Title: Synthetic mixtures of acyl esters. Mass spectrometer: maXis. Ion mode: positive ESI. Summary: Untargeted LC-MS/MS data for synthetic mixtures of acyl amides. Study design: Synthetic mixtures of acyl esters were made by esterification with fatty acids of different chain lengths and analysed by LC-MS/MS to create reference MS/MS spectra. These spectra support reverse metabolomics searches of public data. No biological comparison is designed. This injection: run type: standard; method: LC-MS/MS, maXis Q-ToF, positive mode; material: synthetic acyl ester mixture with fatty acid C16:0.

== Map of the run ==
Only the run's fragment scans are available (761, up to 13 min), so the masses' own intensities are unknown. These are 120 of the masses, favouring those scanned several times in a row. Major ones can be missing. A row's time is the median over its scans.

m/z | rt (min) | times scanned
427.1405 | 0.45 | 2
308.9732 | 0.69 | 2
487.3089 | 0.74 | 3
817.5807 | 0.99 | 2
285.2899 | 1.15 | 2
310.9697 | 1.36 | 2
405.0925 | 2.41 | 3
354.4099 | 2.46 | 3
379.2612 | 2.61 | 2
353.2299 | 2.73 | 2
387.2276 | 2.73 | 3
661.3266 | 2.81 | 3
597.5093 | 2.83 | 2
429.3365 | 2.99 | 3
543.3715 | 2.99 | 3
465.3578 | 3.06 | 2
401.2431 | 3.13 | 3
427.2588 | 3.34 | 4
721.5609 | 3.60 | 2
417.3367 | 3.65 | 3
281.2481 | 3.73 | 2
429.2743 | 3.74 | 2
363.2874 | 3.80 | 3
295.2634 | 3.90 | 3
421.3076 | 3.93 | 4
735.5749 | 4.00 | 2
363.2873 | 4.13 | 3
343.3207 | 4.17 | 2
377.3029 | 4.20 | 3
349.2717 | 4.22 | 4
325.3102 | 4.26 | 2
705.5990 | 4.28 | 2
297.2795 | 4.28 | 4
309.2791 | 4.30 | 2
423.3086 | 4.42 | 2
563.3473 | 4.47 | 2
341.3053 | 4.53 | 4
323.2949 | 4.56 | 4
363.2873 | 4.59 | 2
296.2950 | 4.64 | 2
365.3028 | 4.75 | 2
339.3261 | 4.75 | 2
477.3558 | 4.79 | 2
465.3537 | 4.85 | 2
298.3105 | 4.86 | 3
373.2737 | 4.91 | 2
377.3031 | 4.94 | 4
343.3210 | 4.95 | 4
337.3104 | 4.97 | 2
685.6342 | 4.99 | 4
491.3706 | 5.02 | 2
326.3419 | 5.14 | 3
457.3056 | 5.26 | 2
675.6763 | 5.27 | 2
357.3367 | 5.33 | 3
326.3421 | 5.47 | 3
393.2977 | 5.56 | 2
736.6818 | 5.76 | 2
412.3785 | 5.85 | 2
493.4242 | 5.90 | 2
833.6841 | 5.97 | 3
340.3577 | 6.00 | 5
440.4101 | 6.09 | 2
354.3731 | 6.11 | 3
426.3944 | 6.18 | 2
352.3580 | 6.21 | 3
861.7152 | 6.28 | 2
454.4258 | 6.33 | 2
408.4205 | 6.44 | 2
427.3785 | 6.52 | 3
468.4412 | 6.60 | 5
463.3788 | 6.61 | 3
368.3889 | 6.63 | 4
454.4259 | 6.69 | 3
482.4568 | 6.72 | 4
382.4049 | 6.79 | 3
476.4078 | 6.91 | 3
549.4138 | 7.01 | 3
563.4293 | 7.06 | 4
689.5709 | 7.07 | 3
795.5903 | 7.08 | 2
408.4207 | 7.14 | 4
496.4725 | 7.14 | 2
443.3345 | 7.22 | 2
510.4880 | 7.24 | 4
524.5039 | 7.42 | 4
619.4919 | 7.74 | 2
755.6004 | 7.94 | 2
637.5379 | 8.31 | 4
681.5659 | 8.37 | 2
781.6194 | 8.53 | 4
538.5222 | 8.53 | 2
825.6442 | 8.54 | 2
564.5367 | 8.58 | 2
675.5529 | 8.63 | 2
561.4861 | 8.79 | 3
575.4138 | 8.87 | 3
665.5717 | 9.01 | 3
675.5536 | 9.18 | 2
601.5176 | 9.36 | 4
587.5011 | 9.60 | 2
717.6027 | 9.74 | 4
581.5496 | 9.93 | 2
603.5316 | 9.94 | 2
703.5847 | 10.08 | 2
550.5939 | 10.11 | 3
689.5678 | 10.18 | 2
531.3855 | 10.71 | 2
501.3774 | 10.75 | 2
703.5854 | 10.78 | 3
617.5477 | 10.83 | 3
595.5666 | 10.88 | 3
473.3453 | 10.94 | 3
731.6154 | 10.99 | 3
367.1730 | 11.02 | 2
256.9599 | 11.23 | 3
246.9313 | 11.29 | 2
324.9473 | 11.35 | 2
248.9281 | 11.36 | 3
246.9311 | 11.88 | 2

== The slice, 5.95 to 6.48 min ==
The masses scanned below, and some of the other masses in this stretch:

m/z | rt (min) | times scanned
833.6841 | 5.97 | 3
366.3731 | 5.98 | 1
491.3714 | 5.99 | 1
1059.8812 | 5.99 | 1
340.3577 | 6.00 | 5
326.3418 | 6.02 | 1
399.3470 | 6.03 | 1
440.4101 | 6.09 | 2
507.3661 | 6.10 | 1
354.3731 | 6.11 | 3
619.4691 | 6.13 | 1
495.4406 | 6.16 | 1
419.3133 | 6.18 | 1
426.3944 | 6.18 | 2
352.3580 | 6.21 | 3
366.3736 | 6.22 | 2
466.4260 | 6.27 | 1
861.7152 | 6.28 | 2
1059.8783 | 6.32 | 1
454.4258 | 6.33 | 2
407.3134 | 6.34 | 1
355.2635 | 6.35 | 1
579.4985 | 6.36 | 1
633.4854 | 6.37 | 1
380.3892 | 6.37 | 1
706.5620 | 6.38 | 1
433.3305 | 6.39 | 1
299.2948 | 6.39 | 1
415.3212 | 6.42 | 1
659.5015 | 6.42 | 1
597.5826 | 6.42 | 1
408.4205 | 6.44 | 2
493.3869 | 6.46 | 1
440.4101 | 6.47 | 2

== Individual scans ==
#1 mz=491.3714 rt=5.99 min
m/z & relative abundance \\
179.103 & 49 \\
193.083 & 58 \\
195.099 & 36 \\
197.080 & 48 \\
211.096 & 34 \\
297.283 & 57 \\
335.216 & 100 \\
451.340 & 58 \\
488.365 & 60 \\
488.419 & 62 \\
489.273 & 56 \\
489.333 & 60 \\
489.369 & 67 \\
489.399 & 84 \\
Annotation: Tentative composition C28H52NaO5+. This ion alone may not settle the call.

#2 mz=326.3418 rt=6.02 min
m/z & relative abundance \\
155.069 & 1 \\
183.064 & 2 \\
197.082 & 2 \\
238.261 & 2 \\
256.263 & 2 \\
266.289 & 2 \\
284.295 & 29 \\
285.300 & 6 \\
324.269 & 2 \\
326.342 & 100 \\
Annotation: Ion formula C21H44NO+; adduct and structure open. A better scan would help confirm this. (p = 0.92).
Candidates for C21H43NO [M+H]+, with the chance of each: N-propyloctadecanamide, CCCCCCCCCCCCCCCCCC(=O)NCCC, p=0.13 | not listed, p=0.87
Assigned peaks: 326.342 precursor | 284.295 C18H38NO+ | 256.263 C16H34NO+

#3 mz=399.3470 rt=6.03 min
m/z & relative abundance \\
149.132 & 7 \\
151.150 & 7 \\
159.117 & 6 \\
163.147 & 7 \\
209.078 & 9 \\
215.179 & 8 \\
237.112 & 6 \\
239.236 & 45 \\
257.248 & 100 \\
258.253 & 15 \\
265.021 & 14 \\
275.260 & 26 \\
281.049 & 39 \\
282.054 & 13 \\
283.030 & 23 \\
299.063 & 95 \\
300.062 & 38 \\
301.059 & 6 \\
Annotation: C24H46O4, [M+H]+, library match (level 2). SMILES C(CCCCCC)CCCCCCCCC(=O)OC(CCCCC)CC(=O)O Branching and double-bond position are not determined by this spectrum.
Assigned peaks: 257.248 C16H33O2+ | 215.179 C16H23+ | 163.147 C12H19+ | 159.117 C12H15+ | 149.132 C11H17+

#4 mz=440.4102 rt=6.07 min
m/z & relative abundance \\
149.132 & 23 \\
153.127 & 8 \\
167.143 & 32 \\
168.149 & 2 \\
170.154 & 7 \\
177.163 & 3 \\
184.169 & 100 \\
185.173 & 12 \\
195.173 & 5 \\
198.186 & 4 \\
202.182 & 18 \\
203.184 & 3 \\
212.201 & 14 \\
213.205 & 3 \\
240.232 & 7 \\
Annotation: Ion C27H54NO3+, likely [M+H]+ of C27H53NO3; structure open. (p = 0.93). Class: Fatty Acyls.
Candidates for C27H53NO3 [M+H]+, with the chance of each: CCCCCCCCCCCCCCCC(=O)OC(CCCCCCCC)CC(N)=O (in silico), p=0.12 | not listed, p=0.88
Assigned peaks: 240.232 C15H30NO+ | 212.201 C13H26NO+ | 184.169 C11H22NO+ | 170.154 C10H20NO+ | 167.143 C11H19O+ | 153.127 C10H17O+ | 149.132 C11H17+

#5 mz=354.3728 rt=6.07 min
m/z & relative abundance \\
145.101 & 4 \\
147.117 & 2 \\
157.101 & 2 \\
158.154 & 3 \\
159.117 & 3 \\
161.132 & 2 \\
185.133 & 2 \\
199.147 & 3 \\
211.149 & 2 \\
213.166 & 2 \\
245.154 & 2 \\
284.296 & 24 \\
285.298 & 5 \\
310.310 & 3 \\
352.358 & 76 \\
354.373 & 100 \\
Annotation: Ion formula C23H48NO+; adduct and structure open.

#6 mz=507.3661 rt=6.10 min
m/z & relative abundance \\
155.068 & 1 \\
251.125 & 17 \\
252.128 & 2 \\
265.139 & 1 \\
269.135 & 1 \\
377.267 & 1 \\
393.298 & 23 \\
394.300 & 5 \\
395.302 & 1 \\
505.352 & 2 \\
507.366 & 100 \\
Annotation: Ion C28H52NaO6+, likely [M+Na]+ of C28H52O6; structure open. (p = 0.83).
Assigned peaks: 507.366 precursor | 393.298 C22H42NaO4+ | 251.125 C12H20NaO4+

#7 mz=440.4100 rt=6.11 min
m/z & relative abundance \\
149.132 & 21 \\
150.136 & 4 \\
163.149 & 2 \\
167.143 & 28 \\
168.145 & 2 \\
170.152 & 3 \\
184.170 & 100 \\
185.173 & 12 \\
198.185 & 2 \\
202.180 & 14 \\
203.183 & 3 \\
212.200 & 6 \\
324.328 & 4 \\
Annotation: Ion C27H54NO3+, likely [M+H]+ of C27H53NO3; structure open. (p = 0.94).
Candidates for C27H53NO3 [M+H]+, with the chance of each: CCCCCCCCCCCCCCCC(=O)OC(CCCCCCCC)CC(N)=O (in silico), p=0.12 | not listed, p=0.88
Assigned peaks: 212.200 C13H26NO+ | 202.180 C11H24NO2+ | 184.170 C11H22NO+ | 167.143 C11H19O+ | 149.132 C11H17+

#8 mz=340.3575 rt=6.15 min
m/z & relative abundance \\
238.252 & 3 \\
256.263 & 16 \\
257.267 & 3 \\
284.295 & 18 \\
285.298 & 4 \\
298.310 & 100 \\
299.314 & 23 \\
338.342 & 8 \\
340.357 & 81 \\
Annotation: Ion formula C22H46NO+; adduct and structure open. (p = 1.00). Class: Fatty Acyls.
Assigned peaks: 340.357 precursor | 298.310 C19H40NO+ | 284.295 C18H38NO+ | 256.263 C16H34NO+

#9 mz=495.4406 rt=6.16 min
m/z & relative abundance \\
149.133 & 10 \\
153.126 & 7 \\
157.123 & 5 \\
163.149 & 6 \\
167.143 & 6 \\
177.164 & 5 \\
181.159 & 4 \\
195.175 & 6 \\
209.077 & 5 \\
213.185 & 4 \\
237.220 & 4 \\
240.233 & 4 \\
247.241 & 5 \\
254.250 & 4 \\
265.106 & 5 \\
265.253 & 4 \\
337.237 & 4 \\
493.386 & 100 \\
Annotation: Tentative composition C31H59O4+. Much of the strong signal is not assigned to this ion.

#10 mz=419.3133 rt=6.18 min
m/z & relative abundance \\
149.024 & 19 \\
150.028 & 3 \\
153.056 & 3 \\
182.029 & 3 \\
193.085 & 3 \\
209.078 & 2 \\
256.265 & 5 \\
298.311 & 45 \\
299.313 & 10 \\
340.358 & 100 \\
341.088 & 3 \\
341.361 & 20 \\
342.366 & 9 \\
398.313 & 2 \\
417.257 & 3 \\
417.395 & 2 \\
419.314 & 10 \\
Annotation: Tentative composition C24H44NaO4+. A better scan would help confirm this. Much of the strong signal is not assigned to this ion.

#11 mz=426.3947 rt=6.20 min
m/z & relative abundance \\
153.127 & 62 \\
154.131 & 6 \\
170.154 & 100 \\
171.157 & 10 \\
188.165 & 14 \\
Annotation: Tentatively [(3R)-1-amino-1-oxotetradecan-3-yl] dodecanoate, CCCCCCCCCCCC(=O)OC(CCCCCCCCCCC)CC(N)=O or a related isomer (C26H51NO3, [M+H]+). (p = 0.51).
Assigned peaks: 188.165 C10H22NO2+ | 170.154 C10H20NO+ | 153.127 C10H17O+

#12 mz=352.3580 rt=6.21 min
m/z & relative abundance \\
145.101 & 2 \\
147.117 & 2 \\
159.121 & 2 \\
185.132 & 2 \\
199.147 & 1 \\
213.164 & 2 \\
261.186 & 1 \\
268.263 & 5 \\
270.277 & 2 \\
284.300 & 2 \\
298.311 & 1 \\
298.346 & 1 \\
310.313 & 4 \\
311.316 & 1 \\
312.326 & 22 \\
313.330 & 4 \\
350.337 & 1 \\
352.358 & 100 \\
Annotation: Tentative composition C23H46NO+. (p = 0.53).
Assigned peaks: 352.358 precursor | 312.326 C20H42NO+ | 298.346 C20H44N+ | 298.311 C19H40NO+ | 268.263 C17H34NO+ | 147.117 C11H15+

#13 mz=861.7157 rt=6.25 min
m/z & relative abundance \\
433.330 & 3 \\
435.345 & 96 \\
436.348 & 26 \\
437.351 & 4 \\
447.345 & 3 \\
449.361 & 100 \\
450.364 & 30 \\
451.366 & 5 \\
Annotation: A weak lead: HexCer 42:1;O4, C48H93NO10, [M+NH4]+. (p = 0.64).
Assigned peaks: 449.361 C28H49O4+ | 435.345 C27H47O4+

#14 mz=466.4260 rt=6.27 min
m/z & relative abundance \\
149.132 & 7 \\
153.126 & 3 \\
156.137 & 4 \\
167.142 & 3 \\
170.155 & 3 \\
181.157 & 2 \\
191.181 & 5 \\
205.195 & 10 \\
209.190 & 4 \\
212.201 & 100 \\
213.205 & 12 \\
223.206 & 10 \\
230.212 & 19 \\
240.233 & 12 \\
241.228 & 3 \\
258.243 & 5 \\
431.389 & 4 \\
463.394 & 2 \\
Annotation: Tentative composition C29H56NO3+. (p = 0.77).
Assigned peaks: 258.243 C15H32NO2+ | 230.212 C13H28NO2+ | 223.206 C15H27O+ | 212.201 C13H26NO+ | 209.190 C14H25O+ | 205.195 C15H25+ | 149.132 C11H17+

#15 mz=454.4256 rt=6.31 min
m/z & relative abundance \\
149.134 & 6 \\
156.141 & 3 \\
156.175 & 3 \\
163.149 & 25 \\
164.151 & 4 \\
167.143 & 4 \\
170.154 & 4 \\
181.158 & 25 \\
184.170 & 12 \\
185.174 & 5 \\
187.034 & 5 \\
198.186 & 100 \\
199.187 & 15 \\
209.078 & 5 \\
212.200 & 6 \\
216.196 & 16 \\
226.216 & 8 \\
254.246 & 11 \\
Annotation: Ion C28H56NO3+, likely [M+H]+ of C28H55NO3; structure open. (p = 0.95).
Assigned peaks: 226.216 C14H28NO+ | 216.196 C12H26NO2+ | 212.200 C13H26NO+ | 198.186 C12H24NO+ | 184.170 C11H22NO+ | 181.158 C12H21O+ | 170.154 C10H20NO+ | 163.149 C12H19+

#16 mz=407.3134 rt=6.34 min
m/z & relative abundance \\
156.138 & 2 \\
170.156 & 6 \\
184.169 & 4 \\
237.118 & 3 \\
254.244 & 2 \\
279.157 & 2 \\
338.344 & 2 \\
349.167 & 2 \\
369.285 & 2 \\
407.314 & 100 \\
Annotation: Ion formula C23H44NaO4+; adduct and structure open. This ion alone may not settle the call.

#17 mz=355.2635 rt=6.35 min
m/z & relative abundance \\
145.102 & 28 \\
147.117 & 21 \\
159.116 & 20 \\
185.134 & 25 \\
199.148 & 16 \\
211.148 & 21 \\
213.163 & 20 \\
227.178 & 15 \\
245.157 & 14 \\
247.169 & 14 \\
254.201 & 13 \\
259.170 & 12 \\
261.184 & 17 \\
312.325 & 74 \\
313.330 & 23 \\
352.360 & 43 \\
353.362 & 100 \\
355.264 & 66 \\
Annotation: Ion formula C24H35O2+; adduct and structure open. May be an in-source fragment.

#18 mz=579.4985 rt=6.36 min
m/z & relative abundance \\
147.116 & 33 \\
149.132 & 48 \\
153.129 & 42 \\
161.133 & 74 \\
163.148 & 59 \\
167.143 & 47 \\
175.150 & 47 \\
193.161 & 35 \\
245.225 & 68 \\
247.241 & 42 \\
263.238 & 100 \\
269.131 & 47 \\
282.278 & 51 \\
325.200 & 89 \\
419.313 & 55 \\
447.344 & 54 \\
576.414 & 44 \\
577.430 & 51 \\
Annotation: Ion C36H67O5+, likely [M+H]+ of C36H66O5; structure open.

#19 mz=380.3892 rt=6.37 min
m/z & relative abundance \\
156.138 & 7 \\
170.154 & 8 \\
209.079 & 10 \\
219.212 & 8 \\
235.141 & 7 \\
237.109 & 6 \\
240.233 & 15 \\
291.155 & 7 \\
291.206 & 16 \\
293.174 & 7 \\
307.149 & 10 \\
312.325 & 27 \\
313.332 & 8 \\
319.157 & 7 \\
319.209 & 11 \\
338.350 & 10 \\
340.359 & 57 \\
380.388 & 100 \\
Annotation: Tentative composition C25H50NO+.

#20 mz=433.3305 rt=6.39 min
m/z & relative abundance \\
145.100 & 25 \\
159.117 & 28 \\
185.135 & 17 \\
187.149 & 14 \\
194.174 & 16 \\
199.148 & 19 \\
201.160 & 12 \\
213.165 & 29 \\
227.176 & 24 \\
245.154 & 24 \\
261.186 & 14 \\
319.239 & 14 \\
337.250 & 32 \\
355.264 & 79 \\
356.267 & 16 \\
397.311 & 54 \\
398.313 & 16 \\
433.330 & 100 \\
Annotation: Ion formula C27H45O4+; adduct and structure open.

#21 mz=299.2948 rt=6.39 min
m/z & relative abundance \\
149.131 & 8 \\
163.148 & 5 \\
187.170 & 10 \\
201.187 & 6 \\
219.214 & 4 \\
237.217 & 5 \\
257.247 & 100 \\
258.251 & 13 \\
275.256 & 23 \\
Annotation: Tentatively Isopropyl palmitate, CCCCCCCCCCCCCCCC(=O)OC(C)C or a related isomer (C19H38O2, [M+H]+). (p = 0.50). Class: Fatty Acyls.
Assigned peaks: 257.247 C16H33O2+ | 187.170 C11H23O2+ | 163.148 C12H19+

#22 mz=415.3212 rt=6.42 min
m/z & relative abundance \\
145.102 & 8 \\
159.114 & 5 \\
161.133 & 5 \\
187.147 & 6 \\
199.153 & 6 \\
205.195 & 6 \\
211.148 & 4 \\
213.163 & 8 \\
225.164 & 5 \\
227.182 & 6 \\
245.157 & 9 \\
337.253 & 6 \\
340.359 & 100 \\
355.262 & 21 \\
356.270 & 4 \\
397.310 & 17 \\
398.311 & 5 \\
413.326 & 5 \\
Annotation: Ion formula C27H43O3+; adduct and structure open. Much of the strong signal is not assigned to this ion.

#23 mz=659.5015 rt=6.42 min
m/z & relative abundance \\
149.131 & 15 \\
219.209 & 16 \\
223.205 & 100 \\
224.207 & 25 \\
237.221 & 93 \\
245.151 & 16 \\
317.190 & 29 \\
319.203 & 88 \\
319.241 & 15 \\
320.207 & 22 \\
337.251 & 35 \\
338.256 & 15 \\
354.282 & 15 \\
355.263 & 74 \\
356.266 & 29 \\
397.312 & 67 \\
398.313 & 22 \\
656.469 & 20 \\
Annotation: Tentative composition C42H68NaO4+. (p = 0.53).
Assigned peaks: 355.263 C24H35O2+ | 337.251 C24H33O+ | 319.241 C24H31+ | 319.203 C21H28NaO+ | 317.190 C23H25O+ | 245.151 C14H22NaO2+ | 237.221 C16H29O+ | 223.205 C15H27O+

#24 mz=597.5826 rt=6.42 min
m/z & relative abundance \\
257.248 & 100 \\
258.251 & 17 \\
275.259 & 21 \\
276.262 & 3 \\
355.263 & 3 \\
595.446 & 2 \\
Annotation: Elutes with scan 21, and together they fit one molecule, C19H38O2, as [M+H]+ there and [2M+H]+ here. That would make the ion C38H77O4+.
Candidates for C19H38O2 [2M+H]+, with the chance of each: Isopropyl palmitate, CCCCCCCCCCCCCCCC(=O)OC(C)C, p=0.22 | not listed, p=0.78
Assigned peaks: 275.259 C16H35O3+ | 257.248 C16H33O2+

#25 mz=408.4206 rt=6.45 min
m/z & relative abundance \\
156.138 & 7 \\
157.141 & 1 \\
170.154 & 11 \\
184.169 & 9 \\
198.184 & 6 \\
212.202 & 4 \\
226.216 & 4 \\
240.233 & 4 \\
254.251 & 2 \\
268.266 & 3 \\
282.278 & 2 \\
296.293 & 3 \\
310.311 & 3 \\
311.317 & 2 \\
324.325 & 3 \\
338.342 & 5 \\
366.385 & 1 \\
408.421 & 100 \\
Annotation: Ion formula C27H54NO+; adduct and structure open. (p = 1.00). Class: Fatty Acyls.
Assigned peaks: 408.421 precursor | 338.342 C22H44NO+ | 324.325 C21H42NO+ | 310.311 C20H40NO+ | 282.278 C18H36NO+ | 226.216 C14H28NO+ | 198.184 C12H24NO+ | 184.169 C11H22NO+ | 170.154 C10H20NO+ | 156.138 C9H18NO+

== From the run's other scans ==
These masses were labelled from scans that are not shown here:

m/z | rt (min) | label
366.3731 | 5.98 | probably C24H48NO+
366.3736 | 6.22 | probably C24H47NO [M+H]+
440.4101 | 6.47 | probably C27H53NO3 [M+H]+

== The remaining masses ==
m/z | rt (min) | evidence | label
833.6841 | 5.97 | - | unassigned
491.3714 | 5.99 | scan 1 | tentatively C28H52NaO5+
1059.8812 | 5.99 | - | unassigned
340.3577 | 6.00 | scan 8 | C22H46NO+
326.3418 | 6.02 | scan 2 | probably C21H44NO+
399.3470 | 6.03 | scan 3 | putatively CCCCCCCCCCCCCCCC(=O)OC(CCCCC)CC(=O)O or an isomer, C24H46O4 [M+H]+
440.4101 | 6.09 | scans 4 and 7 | probably C27H53NO3 [M+H]+
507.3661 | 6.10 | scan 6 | probably C28H52O6 [M+Na]+
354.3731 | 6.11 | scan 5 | probably C23H48NO+
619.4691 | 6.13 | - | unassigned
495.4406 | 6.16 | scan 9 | tentatively C31H59O4+ (the spectrum may be mixed)
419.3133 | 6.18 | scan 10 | tentatively C24H44NaO4+ (the spectrum may be mixed)
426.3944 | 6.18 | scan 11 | tentatively [(3R)-1-amino-1-oxotetradecan-3-yl] dodecanoate or an isomer, C26H51NO3 [M+H]+
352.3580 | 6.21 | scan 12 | tentatively C23H46NO+
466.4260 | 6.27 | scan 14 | tentatively C29H56NO3+
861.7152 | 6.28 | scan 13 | tentatively HexCer 42:1;O4, C48H93NO10 [M+NH4]+
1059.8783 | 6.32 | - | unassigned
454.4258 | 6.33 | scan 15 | probably C28H55NO3 [M+H]+
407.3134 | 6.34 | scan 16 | probably C23H44NaO4+
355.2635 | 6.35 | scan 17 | probably C24H35O2+
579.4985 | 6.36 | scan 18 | probably C36H66O5 [M+H]+
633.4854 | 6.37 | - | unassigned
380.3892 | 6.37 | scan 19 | tentatively C25H50NO+
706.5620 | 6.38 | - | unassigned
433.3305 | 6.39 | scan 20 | probably C27H45O4+
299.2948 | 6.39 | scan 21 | tentatively Isopropyl palmitate or an isomer, C19H38O2 [M+H]+, usually a lab contaminant
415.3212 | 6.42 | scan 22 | probably C27H43O3+ (the spectrum may be mixed)
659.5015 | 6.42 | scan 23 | tentatively C42H68NaO4+
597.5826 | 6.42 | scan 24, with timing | probably [2M+H]+ of the molecule that gives 299.2948 (tentatively Isopropyl palmitate or an isomer), usually a lab contaminant
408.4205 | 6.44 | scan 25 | C27H54NO+
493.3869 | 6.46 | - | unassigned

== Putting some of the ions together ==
- At 6.39 min, 2 masses probably come from one molecule, tentatively Isopropyl palmitate or an isomer (C19H38O2), usually a lab contaminant: 299.2948 [M+H]+ and 597.5826 [2M+H]+.